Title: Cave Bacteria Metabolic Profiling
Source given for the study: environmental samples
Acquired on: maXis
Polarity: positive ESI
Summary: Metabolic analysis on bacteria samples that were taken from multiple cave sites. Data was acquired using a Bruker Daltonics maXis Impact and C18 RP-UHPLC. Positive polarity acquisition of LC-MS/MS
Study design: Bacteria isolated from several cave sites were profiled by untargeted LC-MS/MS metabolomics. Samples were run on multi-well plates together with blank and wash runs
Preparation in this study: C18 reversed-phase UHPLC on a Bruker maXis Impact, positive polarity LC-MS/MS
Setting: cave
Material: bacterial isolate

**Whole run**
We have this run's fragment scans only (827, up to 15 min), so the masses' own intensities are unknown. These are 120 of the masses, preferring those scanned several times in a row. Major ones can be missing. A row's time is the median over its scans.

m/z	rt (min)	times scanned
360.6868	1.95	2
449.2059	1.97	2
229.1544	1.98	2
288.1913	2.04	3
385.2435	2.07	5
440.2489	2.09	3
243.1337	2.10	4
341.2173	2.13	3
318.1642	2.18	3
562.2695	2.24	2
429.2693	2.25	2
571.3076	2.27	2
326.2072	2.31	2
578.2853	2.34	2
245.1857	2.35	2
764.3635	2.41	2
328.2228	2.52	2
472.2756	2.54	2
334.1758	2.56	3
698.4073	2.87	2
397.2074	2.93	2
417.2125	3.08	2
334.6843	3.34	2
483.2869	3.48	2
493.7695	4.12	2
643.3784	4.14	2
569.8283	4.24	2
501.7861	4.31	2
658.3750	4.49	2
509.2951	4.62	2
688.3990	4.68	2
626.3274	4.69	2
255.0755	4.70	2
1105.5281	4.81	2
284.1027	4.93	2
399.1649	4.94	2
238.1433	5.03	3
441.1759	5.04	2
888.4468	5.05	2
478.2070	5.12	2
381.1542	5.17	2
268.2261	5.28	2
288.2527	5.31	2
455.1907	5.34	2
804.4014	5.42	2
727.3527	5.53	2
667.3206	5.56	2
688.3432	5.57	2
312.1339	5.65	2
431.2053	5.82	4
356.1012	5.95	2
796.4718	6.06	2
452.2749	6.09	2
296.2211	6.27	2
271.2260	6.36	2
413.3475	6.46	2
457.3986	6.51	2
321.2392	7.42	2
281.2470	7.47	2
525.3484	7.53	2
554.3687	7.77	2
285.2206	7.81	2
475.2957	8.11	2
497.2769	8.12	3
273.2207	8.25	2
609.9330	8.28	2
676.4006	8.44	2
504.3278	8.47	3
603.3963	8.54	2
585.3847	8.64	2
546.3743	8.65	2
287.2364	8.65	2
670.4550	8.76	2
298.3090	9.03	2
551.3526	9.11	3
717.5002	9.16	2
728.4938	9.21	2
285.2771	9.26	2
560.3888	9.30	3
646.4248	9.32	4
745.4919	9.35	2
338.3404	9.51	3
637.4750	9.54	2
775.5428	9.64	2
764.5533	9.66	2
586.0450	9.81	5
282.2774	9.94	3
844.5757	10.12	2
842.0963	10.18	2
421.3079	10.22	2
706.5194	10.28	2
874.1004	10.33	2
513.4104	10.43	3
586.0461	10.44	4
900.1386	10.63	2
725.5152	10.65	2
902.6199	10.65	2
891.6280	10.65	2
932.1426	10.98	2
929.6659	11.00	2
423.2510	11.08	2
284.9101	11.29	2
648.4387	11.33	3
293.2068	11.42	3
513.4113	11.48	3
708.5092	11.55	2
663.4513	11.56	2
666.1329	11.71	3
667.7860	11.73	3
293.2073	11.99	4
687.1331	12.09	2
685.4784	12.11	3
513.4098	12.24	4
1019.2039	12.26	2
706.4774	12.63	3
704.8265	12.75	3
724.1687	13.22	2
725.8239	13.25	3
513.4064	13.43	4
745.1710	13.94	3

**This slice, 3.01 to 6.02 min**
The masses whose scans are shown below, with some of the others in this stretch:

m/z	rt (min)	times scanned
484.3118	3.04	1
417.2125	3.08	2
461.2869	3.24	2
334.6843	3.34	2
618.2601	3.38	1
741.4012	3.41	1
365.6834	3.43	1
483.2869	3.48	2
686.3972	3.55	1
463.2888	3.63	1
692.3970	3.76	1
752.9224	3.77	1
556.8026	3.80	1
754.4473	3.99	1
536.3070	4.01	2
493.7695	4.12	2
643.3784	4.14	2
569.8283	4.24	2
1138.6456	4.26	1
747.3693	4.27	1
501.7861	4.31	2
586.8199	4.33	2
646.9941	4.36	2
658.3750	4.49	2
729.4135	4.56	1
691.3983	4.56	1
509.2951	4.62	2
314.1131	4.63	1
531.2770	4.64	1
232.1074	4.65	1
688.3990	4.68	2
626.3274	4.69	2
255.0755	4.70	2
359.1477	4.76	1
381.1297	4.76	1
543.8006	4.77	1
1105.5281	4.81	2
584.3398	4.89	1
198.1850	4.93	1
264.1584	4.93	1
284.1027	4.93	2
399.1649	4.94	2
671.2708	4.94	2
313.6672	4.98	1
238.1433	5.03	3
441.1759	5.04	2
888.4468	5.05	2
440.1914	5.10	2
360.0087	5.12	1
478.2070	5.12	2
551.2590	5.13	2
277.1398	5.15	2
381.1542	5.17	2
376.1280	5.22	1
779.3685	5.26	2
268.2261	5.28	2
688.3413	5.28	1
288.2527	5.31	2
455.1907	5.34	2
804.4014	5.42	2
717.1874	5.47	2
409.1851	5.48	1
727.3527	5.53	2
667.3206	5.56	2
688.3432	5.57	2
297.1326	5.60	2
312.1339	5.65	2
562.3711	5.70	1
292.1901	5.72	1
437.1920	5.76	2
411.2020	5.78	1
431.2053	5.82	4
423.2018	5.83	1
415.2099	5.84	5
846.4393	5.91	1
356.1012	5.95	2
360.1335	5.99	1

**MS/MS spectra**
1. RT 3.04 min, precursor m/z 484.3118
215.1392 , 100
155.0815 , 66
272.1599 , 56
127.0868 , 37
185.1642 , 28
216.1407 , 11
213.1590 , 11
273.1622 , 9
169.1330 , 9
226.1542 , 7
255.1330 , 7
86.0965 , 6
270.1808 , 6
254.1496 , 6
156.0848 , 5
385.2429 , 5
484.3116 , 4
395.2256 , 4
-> Ion C23H42N5O6+, likely [M+H]+ of C23H41N5O6; structure open. Confidence 0.96. Likely class: Polypeptides.
Chance of each structure for C23H41N5O6 [M+H]+:
CC(C)CC(NC(=O)C(N)C(C)C)C(=O)NCC(=O)N1CCCC1C(=O)NC(C(=O)O)C(C)C, p=0.47
CCC(C)C(NC(=O)C(N)C(C)C)C(=O)NCC(=O)N1CCCC1C(=O)NC(C(=O)O)C(C)C (in silico), p=0.04
CCC(C)C(N)C(=O)NC(C(=O)NCC(=O)N1CCCC1C(=O)NC(C(=O)O)C(C)C)C(C)C (in silico), p=0.04
other, p=0.45
Peak formulas, by exact mass:
484.3116: C23H42N5O6+ precursor
385.2429: C18H33N4O5+ loss of C5H9NO
270.1808: C13H24N3O3+
254.1496: C12H20N3O3+
226.1542: C11H20N3O2+
215.1392: C10H19N2O3+
213.1590: C11H21N2O2+
185.1642: C10H21N2O+
169.1330: C9H17N2O+
155.0815: C7H11N2O2+
127.0868: C6H11N2O+
86.0965: C5H12N+

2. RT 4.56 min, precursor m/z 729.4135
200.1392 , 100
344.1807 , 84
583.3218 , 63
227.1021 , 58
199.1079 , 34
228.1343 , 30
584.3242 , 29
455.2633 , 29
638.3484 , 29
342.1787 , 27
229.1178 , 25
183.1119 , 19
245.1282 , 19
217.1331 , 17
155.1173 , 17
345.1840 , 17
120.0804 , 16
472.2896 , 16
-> Losses from the precursor: C3H9NO2 to 638.3484.

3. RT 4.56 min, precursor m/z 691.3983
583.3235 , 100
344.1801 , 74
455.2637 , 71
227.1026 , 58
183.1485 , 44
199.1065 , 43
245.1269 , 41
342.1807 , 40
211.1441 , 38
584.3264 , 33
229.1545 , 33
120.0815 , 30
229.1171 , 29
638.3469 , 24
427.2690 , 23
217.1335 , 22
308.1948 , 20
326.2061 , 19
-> Unknown.

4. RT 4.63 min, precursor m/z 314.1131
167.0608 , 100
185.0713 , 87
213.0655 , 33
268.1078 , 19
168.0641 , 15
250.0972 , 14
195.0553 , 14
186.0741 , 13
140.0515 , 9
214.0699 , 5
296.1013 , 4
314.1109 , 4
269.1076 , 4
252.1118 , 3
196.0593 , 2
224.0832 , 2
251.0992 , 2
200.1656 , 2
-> Tentatively CC(O)C(NC(=O)c1cc2c(cn1)[nH]c1ccccc12)C(=O)O (C16H15N3O4, [M+H]+). Confidence 0.61.
Chance of each structure for C16H15N3O4 [M+H]+:
CC(O)C(NC(=O)c1cc2c(cn1)[nH]c1ccccc12)C(=O)O, p=0.61
CC(O)C(NC(=O)c1nccc2c1[nH]c1ccccc12)C(=O)O (in silico), p=0.04
other, p=0.35
Peak formulas, by exact mass:
314.1109: C16H16N3O4+ precursor
296.1013: C16H14N3O3+ loss of H2O
268.1078: C15H14N3O2+ loss of CH2O2
250.0972: C15H12N3O+ loss of CH2O2 + H2O
213.0655: C12H9N2O2+ loss of C4H7NO2
195.0553: C12H7N2O+ loss of C4H9NO3
185.0713: C11H9N2O+ loss of C5H7NO3
167.0608: C11H7N2+ loss of C5H9NO4
140.0515: C10H6N+ loss of C6H10N2O4

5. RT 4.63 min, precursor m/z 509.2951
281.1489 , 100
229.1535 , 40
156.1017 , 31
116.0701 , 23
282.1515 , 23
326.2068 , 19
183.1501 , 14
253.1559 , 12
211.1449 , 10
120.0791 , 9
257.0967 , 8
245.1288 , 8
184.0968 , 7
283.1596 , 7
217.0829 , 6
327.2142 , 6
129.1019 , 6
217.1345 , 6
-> Ion C25H41N4O7+, likely [M+H]+ of C25H40N4O7; structure open. Confidence 0.86. Likely class: Polypeptides. This scan alone may not settle the call.
Peak formulas, by exact mass:
326.2068: C16H28N3O4+ loss of C9H13NO3
283.1596: C9H23N4O6+
257.0967: C19H13O+
245.1288: C14H17N2O2+
229.1535: C11H21N2O3+
217.1345: C13H17N2O+
217.0829: C8H13N2O5+
211.1449: C11H19N2O2+
184.0968: C9H14NO3+
183.1501: C10H19N2O+
156.1017: C8H14NO2+
129.1019: C6H13N2O+
120.0791: C8H10N+
116.0701: C5H10NO2+

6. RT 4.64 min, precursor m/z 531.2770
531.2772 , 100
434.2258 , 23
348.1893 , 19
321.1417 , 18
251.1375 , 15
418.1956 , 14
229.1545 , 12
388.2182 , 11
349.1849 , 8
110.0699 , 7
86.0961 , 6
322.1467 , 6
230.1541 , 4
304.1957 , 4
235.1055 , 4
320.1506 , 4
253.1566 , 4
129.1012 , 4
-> Appears at about the same time as scan 5, and together they fit one molecule, C25H40N4O7, as [M+H]+ there and [M+Na]+ here. That would make the ion C25H40N4NaO7+.
Peak formulas, by exact mass:
531.2772: C25H40N4NaO7+ precursor
129.1012: C6H13N2O+
86.0961: C5H12N+

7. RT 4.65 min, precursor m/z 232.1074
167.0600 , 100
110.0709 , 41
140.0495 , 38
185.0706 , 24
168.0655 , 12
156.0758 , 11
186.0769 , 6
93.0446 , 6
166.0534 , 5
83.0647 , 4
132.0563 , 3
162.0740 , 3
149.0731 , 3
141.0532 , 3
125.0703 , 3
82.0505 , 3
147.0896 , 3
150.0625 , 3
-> Candidate ion formulas, none certain: C12H14N3O2+, score 0.72. If right, neutral C12H13N3O2, [M+H]+. Under C12H14N3O2+: peaks explained: 185.0706 C11H9N2O+, 167.0600 C11H7N2+, 156.0758 C6H10N3O2+, 140.0495 C10H6N+, 110.0709 C5H8N3+, 93.0446 C5H5N2+.

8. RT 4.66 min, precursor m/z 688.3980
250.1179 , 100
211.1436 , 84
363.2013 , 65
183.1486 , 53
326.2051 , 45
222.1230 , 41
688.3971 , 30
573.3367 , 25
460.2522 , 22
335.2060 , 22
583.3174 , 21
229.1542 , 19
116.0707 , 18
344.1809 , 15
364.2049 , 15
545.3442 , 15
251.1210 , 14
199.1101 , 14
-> Best ion formula, uncertain: C34H54N7O8+. Confidence 0.54.
Peak formulas, by exact mass:
688.3971: C34H54N7O8+ precursor
250.1179: C12H16N3O3+
229.1542: C11H21N2O3+
222.1230: C11H16N3O2+
211.1436: C11H19N2O2+
183.1486: C10H19N2O+
116.0707: C5H10NO2+

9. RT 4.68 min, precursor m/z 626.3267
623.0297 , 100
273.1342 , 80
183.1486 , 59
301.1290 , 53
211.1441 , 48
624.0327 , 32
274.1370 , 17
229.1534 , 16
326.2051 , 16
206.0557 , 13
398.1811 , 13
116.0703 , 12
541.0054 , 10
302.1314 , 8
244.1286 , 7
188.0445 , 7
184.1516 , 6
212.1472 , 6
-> Ion C31H44N7O7+, likely [M+H]+ of C31H43N7O7; structure open. Confidence 0.94.
Peak formulas, by exact mass:
229.1534: C11H21N2O3+
211.1441: C11H19N2O2+
206.0557: C9H8N3O3+
188.0445: C9H6N3O2+
183.1486: C10H19N2O+
116.0703: C5H10NO2+

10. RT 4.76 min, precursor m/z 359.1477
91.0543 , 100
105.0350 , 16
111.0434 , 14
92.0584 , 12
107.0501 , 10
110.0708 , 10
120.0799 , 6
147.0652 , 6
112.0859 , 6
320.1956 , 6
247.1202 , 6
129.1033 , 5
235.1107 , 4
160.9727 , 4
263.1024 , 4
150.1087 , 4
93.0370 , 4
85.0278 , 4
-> Best ion formula, uncertain: C20H23O6+. Confidence 0.83.
Chance of each structure for C20H22O6 [M+H]+:
OCC1OC(c2ccccc2)OC2C(CO)OC(c3ccccc3)OC12, p=0.20
OC1COC(c2ccccc2)OC1C1OC(c2ccccc2)OCC1O, p=0.16
OCC(O)C1OC(c2ccccc2)OC2COC(c3ccccc3)OC21, p=0.11
other, p=0.53
Peak formulas, by exact mass:
235.1107: C17H15O+ loss of C3H8O5
147.0652: C6H11O4+
111.0434: C6H7O2+
107.0501: C7H7O+
105.0350: C7H5O+
91.0543: C7H7+
85.0278: C4H5O2+

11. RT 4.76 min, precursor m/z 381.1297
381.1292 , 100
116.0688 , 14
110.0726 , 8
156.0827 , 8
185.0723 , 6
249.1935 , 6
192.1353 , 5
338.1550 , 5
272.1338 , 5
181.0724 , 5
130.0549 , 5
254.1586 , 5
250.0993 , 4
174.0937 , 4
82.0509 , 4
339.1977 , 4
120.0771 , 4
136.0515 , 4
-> Small ions: 116.0688 C5H10NO2+.

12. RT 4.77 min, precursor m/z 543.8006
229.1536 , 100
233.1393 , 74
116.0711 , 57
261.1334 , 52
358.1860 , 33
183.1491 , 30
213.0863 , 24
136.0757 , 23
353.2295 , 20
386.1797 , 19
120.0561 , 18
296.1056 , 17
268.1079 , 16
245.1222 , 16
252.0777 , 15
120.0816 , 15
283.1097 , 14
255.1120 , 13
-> Small ions: 116.0711 C5H10NO2+.

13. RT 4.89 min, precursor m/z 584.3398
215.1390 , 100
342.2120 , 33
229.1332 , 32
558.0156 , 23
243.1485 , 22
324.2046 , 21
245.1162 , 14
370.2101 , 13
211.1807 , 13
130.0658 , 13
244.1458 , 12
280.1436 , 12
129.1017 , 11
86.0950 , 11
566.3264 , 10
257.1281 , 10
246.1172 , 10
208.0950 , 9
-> Losses from the precursor: H2O to 566.3264. Small ions: 86.0950 C5H12N+.

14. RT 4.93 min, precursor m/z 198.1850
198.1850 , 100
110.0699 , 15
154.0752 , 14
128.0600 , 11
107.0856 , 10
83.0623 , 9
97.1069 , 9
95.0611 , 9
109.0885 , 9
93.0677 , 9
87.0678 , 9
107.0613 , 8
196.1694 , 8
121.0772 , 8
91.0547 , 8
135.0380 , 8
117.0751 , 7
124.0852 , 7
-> Best ion formula, uncertain: C12H24NO+.

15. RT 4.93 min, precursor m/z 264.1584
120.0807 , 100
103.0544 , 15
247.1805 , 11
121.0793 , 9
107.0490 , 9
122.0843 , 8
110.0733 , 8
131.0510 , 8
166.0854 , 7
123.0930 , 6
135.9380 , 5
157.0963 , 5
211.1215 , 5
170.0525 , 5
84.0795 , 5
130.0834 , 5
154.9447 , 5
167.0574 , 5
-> [M+H]+ of C15H21NO3; a weak lead is Phe-C6:0, CCCCCC(=O)NC(Cc1ccccc1)C(=O)O or something close to it. Confidence 0.58. Likely class: Carboxylic acids and derivatives.
Chance of each structure for C15H21NO3 [M+H]+:
Phe-C6:0, CCCCCC(=O)NC(Cc1ccccc1)C(=O)O, p=0.37
2-(4-methylpentanoylamino)-3-phenylpropanoic acid, CC(C)CCC(=O)NC(Cc1ccccc1)C(=O)O, p=0.13
other, p=0.50
Peak formulas, by exact mass:
166.0854: C9H12NO2+ loss of C6H10O
131.0510: C9H7O+ loss of C6H15NO2
120.0807: C8H10N+ loss of C7H12O3
107.0490: C7H7O+ loss of C8H15NO2
103.0544: C8H7+ loss of C7H15NO3
84.0795: C5H10N+ loss of C10H12O3

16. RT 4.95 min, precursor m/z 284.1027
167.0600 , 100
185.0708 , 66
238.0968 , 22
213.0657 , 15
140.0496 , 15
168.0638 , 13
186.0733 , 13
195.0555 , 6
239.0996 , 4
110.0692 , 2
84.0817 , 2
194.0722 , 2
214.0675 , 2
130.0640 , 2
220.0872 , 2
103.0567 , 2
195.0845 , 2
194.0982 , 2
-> Tentatively 2-(9H-pyrido[3,4-b]indole-3-carbonylamino)propanoic acid, CC(NC(=O)c1cc2c(cn1)[nH]c1ccccc12)C(=O)O (C15H13N3O3, [M+H]+). Confidence 0.51. Likely class: Indoles and derivatives.
Chance of each structure for C15H13N3O3 [M+H]+:
2-(9H-pyrido[3,4-b]indole-3-carbonylamino)propanoic acid, CC(NC(=O)c1cc2c(cn1)[nH]c1ccccc12)C(=O)O, p=0.51
CC(NC(=O)c1nccc2c1[nH]c1ccccc12)C(=O)O (in silico), p=0.08
other, p=0.41
Peak formulas, by exact mass:
238.0968: C14H12N3O+ loss of CH2O2
213.0657: C12H9N2O2+ loss of C3H5NO
195.0555: C12H7N2O+ loss of C3H7NO2
185.0708: C11H9N2O+ loss of C4H5NO2
167.0600: C11H7N2+ loss of C4H7NO3
140.0496: C10H6N+ loss of C5H8N2O3

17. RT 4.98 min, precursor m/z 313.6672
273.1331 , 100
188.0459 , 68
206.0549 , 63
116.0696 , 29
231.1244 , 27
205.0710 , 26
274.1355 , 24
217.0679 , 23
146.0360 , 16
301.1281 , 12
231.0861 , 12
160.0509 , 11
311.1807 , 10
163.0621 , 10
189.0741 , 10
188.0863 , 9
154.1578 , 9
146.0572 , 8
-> Unknown.

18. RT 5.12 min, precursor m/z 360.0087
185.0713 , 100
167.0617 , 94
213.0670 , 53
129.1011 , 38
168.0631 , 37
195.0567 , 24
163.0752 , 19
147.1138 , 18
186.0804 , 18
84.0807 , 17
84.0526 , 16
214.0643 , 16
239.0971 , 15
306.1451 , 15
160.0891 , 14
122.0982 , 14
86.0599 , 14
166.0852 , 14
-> Small ions: 122.0982 C8H12N+, 86.0599 C4H8NO+, 84.0807 C5H10N+.

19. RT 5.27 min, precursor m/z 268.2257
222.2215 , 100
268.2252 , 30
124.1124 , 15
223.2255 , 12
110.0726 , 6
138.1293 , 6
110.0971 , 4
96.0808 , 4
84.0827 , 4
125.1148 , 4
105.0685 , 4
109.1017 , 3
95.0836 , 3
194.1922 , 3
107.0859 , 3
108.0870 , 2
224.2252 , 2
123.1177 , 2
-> The ion is C16H30NO2+. Confidence 1.00. Likely class: Carboxylic acids and derivatives.
Peak formulas, by exact mass:
268.2252: C16H30NO2+ precursor
222.2215: C15H28N+ loss of CH2O2
138.1293: C9H16N+ loss of C7H14O2
124.1124: C8H14N+ loss of C8H16O2
110.0971: C7H12N+ loss of C9H18O2
96.0808: C6H10N+ loss of C10H20O2

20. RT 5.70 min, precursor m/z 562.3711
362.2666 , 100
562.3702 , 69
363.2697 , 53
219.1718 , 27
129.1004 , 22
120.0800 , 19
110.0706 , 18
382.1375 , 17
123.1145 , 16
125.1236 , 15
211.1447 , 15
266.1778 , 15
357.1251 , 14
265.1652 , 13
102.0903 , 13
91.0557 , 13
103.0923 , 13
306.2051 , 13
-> Best ion formula, uncertain: C28H53KN5O4+. This ion alone may not settle the call. Confidence 0.51.
Peak formulas, by exact mass:
562.3702: C28H53KN5O4+ precursor
219.1718: C10H23N2O3+
120.0800: C8H10N+
110.0706: C5H8N3+
102.0903: C5H12NO+
91.0557: C7H7+

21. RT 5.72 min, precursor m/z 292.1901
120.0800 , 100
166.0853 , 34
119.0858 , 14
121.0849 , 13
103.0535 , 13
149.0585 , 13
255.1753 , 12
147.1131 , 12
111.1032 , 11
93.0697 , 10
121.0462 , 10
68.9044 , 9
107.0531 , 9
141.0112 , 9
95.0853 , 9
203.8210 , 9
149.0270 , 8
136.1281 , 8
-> Likely Phe-C8:0, CCCCCCCC(=O)NC(Cc1ccccc1)C(=O)O or a close isomer (C17H25NO3, [M+H]+). Confidence 0.75. Likely class: Carboxylic acids and derivatives.
Chance of each structure for C17H25NO3 [M+H]+:
Phe-C8:0, CCCCCCCC(=O)NC(Cc1ccccc1)C(=O)O, p=0.43
other, p=0.57
Peak formulas, by exact mass:
166.0853: C9H12NO2+ loss of C8H14O
149.0585: C9H9O2+ loss of C8H17NO
120.0800: C8H10N+ loss of C9H16O3
119.0858: C9H11+ loss of C8H15NO3
103.0535: C8H7+ loss of C9H19NO3
95.0853: C7H11+ loss of C10H15NO3
93.0697: C7H9+ loss of C10H17NO3

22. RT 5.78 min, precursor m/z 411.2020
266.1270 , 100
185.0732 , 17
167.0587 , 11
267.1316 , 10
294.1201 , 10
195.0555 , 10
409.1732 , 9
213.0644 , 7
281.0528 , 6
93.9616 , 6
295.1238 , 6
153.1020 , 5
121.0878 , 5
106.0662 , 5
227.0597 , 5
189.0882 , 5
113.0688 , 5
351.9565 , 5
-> [M+H]+ of C22H26N4O4; a weak lead is CC(C)C(NC(=O)C(NC(=O)c1cc2c(cn1)[nH]c1ccccc12)C(C)C)C(=O)O or something close to it. Confidence 0.70. Likely class: Carboxylic acids and derivatives. This scan alone may not settle the call.
Peak formulas, by exact mass:
295.1238: C21H15N2+
281.0528: C15H9N2O4+ loss of C7H18N2
266.1270: C16H16N3O+ loss of C6H11NO3
195.0555: C12H7N2O+
189.0882: C7H13N2O4+
185.0732: C11H9N2O+
167.0587: C11H7N2+
153.1020: C8H13N2O+
106.0662: C7H8N+

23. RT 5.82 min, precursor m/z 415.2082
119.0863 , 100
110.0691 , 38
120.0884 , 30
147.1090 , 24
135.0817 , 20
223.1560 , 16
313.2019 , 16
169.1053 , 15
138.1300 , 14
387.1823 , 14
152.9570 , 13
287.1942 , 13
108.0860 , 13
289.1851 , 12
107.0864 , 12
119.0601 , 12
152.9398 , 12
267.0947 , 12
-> The ion is C22H32NaO6+. This scan alone may not settle the call. Some main peaks are unassigned, so the spectrum may be mixed.

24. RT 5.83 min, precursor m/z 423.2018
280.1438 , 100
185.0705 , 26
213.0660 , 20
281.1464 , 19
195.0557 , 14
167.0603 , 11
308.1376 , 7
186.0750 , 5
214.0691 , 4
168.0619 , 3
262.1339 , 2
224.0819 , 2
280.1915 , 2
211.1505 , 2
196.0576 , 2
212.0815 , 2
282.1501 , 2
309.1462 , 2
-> [M+H]+ of C23H26N4O4; a weak lead is CC(C)CC(NC(=O)c1cc2c(cn1)[nH]c1ccccc12)C(=O)N1CCCC1C(=O)O or something close to it. Confidence 0.67. Likely class: Carboxylic acids and derivatives.
Peak formulas, by exact mass:
308.1376: C18H18N3O2+ loss of C5H9NO2
280.1438: C17H18N3O+ loss of C6H9NO3
213.0660: C12H9N2O2+
195.0557: C12H7N2O+
185.0705: C11H9N2O+
167.0603: C11H7N2+

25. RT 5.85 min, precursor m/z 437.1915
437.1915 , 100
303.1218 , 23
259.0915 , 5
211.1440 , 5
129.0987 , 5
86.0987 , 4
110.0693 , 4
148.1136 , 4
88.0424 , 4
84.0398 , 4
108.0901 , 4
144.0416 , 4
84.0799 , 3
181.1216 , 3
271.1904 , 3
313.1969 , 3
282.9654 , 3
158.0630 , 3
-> Small ions: 84.0799 C5H10N+.

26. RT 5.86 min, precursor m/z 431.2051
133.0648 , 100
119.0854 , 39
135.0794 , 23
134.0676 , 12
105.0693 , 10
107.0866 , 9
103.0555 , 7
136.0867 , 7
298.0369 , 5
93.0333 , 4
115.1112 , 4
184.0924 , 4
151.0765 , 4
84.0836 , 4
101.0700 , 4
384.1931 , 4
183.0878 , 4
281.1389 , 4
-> Best ion formula, uncertain: C24H31O7+. Confidence 0.58.
Peak formulas, by exact mass:
151.0765: C9H11O2+
135.0794: C9H11O+
133.0648: C9H9O+
119.0854: C9H11+
115.1112: C7H15O+
107.0866: C8H11+
105.0693: C8H9+
103.0555: C8H7+
93.0333: C6H5O+

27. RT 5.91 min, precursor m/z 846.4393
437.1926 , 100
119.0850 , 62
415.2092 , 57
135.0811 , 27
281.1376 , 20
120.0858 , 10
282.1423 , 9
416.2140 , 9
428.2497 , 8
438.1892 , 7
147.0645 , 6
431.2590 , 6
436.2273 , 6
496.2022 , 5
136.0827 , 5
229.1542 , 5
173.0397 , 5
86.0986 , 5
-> Best ion formula, uncertain: C48H64NO12+. This ion alone may not settle the call. Confidence 0.69.
Peak formulas, by exact mass:
496.2022: C27H30NO8+
436.2273: C30H30NO2+
431.2590: C29H35O3+
428.2497: C18H38NO10+
281.1376: C15H21O5+
147.0645: C6H11O4+
135.0811: C9H11O+
119.0850: C9H11+

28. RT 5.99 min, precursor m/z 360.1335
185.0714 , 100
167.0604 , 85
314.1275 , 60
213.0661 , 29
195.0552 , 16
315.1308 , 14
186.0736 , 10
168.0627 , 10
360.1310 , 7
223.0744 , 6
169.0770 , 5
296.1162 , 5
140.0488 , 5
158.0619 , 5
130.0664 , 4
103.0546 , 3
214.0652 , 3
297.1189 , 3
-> Likely O=C(NC(Cc1ccccc1)C(=O)O)c1nccc2c1[nH]c1ccccc12 (C21H17N3O3, [M+H]+). Confidence 0.73. Likely class: Carboxylic acids and derivatives.
Chance of each structure for C21H17N3O3 [M+H]+:
O=C(NC(Cc1ccccc1)C(=O)O)c1nccc2c1[nH]c1ccccc12, p=0.73
O=C(NC(Cc1ccccc1)C(=O)O)c1cc2c(cn1)[nH]c1ccccc12, p=0.06
other, p=0.21
Peak formulas, by exact mass:
360.1310: C21H18N3O3+ precursor
314.1275: C20H16N3O+ loss of CH2O2
223.0744: C15H11O2+ loss of C6H7N3O
213.0661: C12H9N2O2+ loss of C9H9NO
195.0552: C12H7N2O+ from *C(=O)c1nccc2c1[nH]c1ccccc12
185.0714: C11H9N2O+ loss of C10H9NO2
169.0770: C11H9N2+ from *c1nccc2c1[nH]c1ccccc12
167.0604: C11H7N2+ from *c1nccc2c1[nH]c1ccccc12
158.0619: C10H8NO+
140.0488: C10H6N+

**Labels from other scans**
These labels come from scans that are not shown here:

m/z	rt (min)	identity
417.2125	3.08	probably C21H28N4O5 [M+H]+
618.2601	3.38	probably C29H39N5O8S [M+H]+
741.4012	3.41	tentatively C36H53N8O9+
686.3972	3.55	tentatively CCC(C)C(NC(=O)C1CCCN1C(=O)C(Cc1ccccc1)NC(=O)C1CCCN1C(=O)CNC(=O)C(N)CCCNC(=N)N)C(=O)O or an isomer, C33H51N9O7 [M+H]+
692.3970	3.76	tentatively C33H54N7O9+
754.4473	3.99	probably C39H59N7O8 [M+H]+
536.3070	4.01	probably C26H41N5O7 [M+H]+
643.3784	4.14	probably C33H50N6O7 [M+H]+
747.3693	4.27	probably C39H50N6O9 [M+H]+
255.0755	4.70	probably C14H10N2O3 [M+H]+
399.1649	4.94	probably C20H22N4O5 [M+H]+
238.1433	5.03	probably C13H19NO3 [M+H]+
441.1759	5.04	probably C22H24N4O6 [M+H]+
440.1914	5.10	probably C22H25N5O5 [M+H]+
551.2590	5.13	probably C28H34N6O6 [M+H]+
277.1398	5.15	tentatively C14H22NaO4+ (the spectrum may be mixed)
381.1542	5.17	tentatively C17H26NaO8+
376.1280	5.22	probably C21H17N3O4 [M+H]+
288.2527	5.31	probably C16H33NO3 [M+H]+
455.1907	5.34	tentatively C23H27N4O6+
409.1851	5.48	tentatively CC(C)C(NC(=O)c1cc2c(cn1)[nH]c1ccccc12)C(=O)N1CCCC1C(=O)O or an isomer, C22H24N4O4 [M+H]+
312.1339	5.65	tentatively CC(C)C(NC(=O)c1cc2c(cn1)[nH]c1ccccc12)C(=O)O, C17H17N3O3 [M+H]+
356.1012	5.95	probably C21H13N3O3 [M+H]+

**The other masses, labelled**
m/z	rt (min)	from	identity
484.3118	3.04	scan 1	probably C23H41N5O6 [M+H]+
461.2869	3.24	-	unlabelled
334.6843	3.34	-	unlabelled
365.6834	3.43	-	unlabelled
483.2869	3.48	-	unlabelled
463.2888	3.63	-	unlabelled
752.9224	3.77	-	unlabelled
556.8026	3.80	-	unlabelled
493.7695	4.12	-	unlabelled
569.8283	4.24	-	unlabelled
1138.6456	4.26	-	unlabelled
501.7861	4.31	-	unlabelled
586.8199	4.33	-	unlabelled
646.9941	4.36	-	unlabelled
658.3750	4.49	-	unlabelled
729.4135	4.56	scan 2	unlabelled
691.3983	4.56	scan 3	unlabelled
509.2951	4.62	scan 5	probably C25H40N4O7 [M+H]+
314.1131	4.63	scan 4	tentatively CC(O)C(NC(=O)c1cc2c(cn1)[nH]c1ccccc12)C(=O)O, C16H15N3O4 [M+H]+
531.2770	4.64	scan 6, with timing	probably [M+Na]+ of the molecule that gives 509.2951 (C25H40N4O7)
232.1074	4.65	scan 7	unlabelled
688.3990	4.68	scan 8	tentatively C34H54N7O8+
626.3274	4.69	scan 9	probably C31H43N7O7 [M+H]+
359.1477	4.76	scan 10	tentatively C20H23O6+
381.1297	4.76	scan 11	unlabelled
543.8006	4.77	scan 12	unlabelled
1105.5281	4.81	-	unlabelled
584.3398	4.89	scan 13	unlabelled
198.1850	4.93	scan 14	tentatively C12H24NO+
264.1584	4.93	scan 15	tentatively Phe-C6:0 or an isomer, C15H21NO3 [M+H]+
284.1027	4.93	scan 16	tentatively 2-(9H-pyrido[3,4-b]indole-3-carbonylamino)propanoic acid, C15H13N3O3 [M+H]+
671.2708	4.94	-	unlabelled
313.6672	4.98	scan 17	unlabelled
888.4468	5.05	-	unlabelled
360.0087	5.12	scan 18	unlabelled
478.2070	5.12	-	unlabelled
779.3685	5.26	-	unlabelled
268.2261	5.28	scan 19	C16H30NO2+
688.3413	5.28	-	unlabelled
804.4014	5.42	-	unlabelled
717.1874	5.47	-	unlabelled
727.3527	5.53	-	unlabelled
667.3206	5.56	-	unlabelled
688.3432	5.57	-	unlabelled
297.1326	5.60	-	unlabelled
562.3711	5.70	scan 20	tentatively C28H53KN5O4+
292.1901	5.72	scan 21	likely Phe-C8:0 or an isomer, C17H25NO3 [M+H]+
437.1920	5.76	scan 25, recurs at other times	unlabelled (perhaps background, or a peak's tail)
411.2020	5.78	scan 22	tentatively CC(C)C(NC(=O)C(NC(=O)c1cc2c(cn1)[nH]c1ccccc12)C(C)C)C(=O)O or an isomer, C22H26N4O4 [M+H]+
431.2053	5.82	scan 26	tentatively C24H31O7+
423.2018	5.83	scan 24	tentatively CC(C)CC(NC(=O)c1cc2c(cn1)[nH]c1ccccc12)C(=O)N1CCCC1C(=O)O or an isomer, C23H26N4O4 [M+H]+
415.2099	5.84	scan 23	probably C22H32NaO6+ (the spectrum may be mixed)
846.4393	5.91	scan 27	tentatively C48H64NO12+
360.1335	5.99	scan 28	likely O=C(NC(Cc1ccccc1)C(=O)O)c1nccc2c1[nH]c1ccccc12, C21H17N3O3 [M+H]+

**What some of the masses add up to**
- At 4.62 min, 2 masses probably come from one molecule, C25H40N4O7: 509.2951 [M+H]+ and 531.2770 [M+Na]+.